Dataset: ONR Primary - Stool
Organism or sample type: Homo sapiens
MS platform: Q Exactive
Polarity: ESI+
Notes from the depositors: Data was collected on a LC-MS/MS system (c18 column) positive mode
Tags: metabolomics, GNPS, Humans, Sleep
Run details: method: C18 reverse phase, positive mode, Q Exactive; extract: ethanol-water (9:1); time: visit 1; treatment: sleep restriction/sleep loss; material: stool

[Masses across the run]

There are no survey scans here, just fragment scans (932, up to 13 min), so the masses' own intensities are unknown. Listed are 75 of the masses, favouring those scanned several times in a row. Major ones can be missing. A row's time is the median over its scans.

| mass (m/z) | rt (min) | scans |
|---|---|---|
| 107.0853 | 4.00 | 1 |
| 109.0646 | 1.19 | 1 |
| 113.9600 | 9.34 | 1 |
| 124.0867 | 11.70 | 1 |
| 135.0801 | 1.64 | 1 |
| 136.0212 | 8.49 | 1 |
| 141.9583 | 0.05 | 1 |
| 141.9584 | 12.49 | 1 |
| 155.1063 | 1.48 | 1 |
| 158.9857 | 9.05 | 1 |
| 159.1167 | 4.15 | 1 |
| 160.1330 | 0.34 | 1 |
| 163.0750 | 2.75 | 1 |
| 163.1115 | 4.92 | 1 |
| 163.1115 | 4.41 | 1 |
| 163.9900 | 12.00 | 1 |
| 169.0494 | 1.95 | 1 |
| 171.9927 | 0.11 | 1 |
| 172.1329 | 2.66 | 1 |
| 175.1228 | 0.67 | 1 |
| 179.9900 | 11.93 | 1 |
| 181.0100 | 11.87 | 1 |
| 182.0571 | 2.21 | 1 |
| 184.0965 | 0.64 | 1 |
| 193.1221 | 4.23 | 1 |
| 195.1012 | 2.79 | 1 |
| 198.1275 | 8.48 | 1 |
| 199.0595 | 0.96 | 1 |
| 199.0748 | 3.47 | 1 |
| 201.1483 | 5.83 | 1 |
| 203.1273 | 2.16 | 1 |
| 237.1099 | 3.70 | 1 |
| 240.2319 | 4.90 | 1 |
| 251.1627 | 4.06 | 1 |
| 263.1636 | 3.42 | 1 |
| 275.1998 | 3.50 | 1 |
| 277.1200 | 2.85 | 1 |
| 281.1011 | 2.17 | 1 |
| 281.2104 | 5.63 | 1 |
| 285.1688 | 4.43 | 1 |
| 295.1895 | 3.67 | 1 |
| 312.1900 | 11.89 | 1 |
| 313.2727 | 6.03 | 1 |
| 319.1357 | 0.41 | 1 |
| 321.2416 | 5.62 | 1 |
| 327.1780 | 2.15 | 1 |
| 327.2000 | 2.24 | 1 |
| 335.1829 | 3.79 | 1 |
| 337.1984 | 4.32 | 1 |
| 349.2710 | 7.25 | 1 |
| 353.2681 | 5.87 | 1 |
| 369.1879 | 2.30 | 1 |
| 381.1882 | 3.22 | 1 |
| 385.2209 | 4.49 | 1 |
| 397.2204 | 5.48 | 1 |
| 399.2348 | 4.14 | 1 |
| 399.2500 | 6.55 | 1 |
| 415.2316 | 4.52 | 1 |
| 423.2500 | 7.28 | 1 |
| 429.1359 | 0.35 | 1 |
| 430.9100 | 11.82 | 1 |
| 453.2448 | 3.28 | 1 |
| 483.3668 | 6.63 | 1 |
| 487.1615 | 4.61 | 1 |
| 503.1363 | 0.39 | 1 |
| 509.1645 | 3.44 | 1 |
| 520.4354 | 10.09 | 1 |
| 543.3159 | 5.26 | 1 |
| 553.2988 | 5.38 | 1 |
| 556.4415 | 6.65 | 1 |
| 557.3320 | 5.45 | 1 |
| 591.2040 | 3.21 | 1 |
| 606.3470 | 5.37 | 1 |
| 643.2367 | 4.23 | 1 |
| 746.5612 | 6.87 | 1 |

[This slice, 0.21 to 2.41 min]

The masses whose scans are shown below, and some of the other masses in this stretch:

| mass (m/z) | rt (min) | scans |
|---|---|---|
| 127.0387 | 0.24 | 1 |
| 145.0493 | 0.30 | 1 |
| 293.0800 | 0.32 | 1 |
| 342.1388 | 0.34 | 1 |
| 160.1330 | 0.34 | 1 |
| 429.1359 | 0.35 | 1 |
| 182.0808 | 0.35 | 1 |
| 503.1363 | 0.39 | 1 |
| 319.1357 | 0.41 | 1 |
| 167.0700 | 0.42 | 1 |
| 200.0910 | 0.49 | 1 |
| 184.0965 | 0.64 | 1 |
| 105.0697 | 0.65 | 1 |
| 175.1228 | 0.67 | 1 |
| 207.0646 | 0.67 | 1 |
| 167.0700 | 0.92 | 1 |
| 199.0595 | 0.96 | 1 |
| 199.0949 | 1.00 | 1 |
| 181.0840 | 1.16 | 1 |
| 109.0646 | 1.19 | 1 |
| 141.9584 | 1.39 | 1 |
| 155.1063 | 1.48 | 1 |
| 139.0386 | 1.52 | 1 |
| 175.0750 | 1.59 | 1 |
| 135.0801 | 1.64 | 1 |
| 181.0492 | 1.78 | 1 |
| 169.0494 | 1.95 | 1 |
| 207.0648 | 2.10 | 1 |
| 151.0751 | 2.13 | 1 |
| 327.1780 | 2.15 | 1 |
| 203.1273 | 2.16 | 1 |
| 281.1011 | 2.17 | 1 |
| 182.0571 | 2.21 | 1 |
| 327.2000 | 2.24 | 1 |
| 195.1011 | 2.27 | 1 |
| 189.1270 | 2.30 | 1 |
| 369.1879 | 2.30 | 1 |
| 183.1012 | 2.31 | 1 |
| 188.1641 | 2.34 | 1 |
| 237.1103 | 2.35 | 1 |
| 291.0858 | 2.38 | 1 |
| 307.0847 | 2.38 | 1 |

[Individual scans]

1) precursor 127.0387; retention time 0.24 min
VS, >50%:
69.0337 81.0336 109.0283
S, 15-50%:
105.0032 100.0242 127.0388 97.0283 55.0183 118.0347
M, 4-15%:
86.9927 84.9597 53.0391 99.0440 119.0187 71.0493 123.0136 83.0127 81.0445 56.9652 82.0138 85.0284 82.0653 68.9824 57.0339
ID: Ion formula C6H7O3+; adduct and structure open.

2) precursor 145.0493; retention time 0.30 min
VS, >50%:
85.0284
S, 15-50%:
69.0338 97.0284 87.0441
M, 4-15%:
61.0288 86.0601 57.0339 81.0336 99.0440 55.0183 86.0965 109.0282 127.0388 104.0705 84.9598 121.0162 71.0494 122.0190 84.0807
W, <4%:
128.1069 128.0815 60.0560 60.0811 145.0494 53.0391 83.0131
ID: Fragment formulas: 97.0284 C5H5O2+, 85.0284 C4H5O2+, 69.0338 C4H5O+. Ion formula C6H9O4+; adduct and structure open.

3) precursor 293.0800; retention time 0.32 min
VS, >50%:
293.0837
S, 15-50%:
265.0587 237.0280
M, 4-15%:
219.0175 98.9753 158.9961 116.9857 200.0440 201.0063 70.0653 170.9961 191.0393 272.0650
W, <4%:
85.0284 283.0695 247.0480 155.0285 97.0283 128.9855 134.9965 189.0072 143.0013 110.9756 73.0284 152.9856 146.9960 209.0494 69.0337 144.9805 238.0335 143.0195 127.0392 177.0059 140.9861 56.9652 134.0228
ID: Small ions: 97.0283 C5H5O2+, 85.0284 C4H5O2+, 73.0284 C3H5O2+, 70.0653 C4H8N+. Commonly read as 70.0653 (proline immonium), though other structures fit.

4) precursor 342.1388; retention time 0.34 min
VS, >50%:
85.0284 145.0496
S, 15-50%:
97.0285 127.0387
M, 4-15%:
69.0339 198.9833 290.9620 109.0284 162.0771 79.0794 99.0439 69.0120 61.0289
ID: Ion C12H24NO10+, likely [M+NH4]+ of C12H20O10; structure open.
Structure candidates for C12H20O10 [M+NH4]+, most likely first:
- bis-fructose 2',1:2,1'-dianhydride, OCC1OC2(COC3(CO2)OC(CO)C(O)C3O)C(O)C1O, p=11%
- OCC1OC(O)C(O)C(O)C1OC1OC2COC(C2O)C1O, p=10%
- OCC1OC2OCC3(OCC(O)C(O)C3O)OC2C(O)C1O, p=10%
- OCC1OC2OC3C(OC(CO)C(O)C3O)OC2C(O)C1O, p=10%
- OCC1OC2OCC3(OC(CO)C(O)C3O)OC2C(O)C1O, p=9%
- other, p=50%

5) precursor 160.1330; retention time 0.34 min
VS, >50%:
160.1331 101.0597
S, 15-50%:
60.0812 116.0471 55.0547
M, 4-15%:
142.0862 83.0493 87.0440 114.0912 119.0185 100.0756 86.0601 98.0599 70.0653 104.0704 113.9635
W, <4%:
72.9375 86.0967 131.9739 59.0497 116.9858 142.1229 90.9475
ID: Ion formula C8H18NO2+; adduct and structure open.

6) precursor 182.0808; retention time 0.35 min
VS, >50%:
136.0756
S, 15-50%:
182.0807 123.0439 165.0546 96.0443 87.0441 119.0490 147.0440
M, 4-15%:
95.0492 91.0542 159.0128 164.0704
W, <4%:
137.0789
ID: Ion formula C9H12NO3+; adduct and structure open. Likely class: Carboxylic acids and derivatives.

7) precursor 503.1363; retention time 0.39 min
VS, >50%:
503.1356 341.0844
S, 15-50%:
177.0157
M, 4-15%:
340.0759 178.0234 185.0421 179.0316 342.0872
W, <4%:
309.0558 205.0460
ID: Fragments: 341.0844 C13H18NaO9+, 185.0421 C6H10NaO5+, 179.0316 C7H8NaO4+, 177.0157 C7H6NaO4+. Ion C19H28NaO14+, likely [M+Na]+ of C19H28O14; structure open. Likely class: Organooxygen compounds.
Structure candidates for C19H28O14 [M+Na]+, most likely first:
- COc1cc(O)cc(OC2OC(CO)C(O)C(O)C2O)c1OC1OC(CO)C(O)C(O)C1O (in silico), p=11%
- COc1c(OC2OC(CO)C(O)C(O)C2O)ccc(OC2OC(CO)C(O)C(O)C2O)c1O (in silico), p=4%
- COc1cc(OC2OC(CO)C(O)C(O)C2O)cc(O)c1OC1OC(CO)C(O)C(O)C1O (in silico), p=4%
- other, p=81%

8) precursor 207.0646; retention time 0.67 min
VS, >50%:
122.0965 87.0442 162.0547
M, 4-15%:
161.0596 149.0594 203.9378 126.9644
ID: Mass differences fit CH2O2 to 161.0596. Ion formula C11H11O4+; adduct and structure open. This scan alone may not settle the call. Much of the strong signal is not assigned to this ion.

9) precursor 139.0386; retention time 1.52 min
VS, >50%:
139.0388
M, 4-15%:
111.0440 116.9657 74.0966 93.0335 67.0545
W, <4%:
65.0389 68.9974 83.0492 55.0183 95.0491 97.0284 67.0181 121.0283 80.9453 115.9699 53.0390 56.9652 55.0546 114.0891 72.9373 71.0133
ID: Ion formula C7H7O3+; adduct and structure open.
Structure candidates for C7H6O3 [M+H]+, most likely first:
- 3,6-dihydroxycyclohepta-2,4,6-trien-1-one, O=c1cc(O)ccc(O)c1, p=18%
- O=c1ccc(O)ccc1O (in silico), p=5%
- other, p=77%

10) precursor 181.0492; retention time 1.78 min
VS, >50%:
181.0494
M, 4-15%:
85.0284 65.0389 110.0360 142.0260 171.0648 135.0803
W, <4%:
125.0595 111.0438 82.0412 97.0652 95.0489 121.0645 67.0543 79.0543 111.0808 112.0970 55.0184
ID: Fragments: 85.0284 C4H5O2+, 65.0389 C5H5+. Ion formula C9H9O4+; adduct and structure open. Likely class: Benzene and substituted derivatives.

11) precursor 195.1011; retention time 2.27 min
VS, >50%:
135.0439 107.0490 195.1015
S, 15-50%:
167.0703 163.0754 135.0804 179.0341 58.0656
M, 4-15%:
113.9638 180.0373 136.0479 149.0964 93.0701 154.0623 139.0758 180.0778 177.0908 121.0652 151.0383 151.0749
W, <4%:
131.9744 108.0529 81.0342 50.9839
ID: Ion formula C11H15O3+; adduct and structure open.

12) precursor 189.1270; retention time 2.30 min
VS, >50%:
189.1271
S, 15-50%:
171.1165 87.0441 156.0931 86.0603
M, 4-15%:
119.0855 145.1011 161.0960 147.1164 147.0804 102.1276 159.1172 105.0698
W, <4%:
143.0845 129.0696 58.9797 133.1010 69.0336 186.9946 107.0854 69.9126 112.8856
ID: Fragment formulas: 171.1165 C13H15+, 119.0855 C9H11+. Ion formula C13H17O+; adduct and structure open.

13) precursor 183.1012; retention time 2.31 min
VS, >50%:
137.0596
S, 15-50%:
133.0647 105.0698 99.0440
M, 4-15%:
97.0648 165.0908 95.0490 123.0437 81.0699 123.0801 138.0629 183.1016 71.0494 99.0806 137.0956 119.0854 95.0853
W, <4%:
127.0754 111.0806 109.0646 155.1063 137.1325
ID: Fragments: 165.0908 C10H13O2+, 137.0596 C8H9O2+, 133.0647 C9H9O+, 105.0698 C8H9+, 99.0440 C5H7O2+, 97.0648 C6H9O+. Ion formula C10H15O3+; adduct and structure open.

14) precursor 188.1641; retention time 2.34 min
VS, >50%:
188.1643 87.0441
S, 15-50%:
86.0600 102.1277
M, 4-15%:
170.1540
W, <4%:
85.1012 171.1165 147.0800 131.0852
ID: Ion C10H22NO2+, likely [M+H]+ of C10H21NO2; structure open. Likely class: Carboxylic acids and derivatives.
Structure candidates for C10H21NO2 [M+H]+, most likely first:
- 4-(hexylamino)butanoic acid, CCCCCCNCCCC(=O)O, p=48%
- other, p=52%

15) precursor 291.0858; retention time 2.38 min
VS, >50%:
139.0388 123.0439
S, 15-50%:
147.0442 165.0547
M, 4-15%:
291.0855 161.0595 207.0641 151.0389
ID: Neutral formula C15H14O6 ([M+H]+); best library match epicatechin, SMILES Oc1cc(O)c2c(c1)OC(c1ccc(O)c(O)c1)C(O)C2. Alternative with the same formula: 3`,4,4`,5,7-Pentahydroxyflavan (Oc1cc(O)c2c(c1)OC(c1ccc(O)c(O)c1)CC2O). Belongs to Phenylpropanoids and polyketides / Flavonoids.

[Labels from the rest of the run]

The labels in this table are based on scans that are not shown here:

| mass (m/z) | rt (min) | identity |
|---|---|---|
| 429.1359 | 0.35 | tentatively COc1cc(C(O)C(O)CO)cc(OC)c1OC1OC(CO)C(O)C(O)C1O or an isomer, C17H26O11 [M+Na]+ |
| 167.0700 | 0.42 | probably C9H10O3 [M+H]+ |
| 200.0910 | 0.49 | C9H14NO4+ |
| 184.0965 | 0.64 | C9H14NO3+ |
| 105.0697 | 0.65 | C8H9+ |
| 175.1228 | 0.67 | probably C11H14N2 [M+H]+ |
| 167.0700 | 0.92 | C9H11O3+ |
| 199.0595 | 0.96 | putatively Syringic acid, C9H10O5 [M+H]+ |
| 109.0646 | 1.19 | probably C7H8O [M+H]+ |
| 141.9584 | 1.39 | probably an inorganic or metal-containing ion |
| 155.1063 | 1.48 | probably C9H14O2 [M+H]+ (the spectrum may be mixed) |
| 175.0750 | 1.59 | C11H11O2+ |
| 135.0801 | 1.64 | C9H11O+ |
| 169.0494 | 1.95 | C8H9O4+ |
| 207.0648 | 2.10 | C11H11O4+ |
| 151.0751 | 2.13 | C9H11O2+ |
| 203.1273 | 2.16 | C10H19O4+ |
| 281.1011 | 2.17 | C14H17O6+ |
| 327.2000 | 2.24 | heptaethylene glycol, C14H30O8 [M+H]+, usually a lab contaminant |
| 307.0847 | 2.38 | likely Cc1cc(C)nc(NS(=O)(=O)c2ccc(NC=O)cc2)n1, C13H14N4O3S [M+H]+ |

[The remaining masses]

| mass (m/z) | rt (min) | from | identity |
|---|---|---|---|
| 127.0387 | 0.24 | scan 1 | C6H7O3+ |
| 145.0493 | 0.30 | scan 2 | C6H9O4+ |
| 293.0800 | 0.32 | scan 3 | unlabelled |
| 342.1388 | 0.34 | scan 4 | probably C12H20O10 [M+NH4]+ |
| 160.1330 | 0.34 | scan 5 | C8H18NO2+ |
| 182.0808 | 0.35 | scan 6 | C9H12NO3+ |
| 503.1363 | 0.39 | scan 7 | probably C19H28O14 [M+Na]+ |
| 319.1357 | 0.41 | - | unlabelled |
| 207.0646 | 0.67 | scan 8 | probably C11H11O4+ (the spectrum may be mixed) |
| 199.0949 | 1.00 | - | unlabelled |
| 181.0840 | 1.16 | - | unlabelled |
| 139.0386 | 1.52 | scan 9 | C7H7O3+ |
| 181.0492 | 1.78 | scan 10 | C9H9O4+ |
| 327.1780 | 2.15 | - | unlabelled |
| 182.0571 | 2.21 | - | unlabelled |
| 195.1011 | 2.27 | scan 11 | C11H15O3+ |
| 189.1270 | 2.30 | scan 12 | C13H17O+ |
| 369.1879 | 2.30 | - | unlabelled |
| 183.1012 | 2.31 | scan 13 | C10H15O3+ |
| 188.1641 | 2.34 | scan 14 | probably C10H21NO2 [M+H]+ |
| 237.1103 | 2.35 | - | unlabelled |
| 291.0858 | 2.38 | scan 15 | putatively epicatechin or an isomer, C15H14O6 [M+H]+ |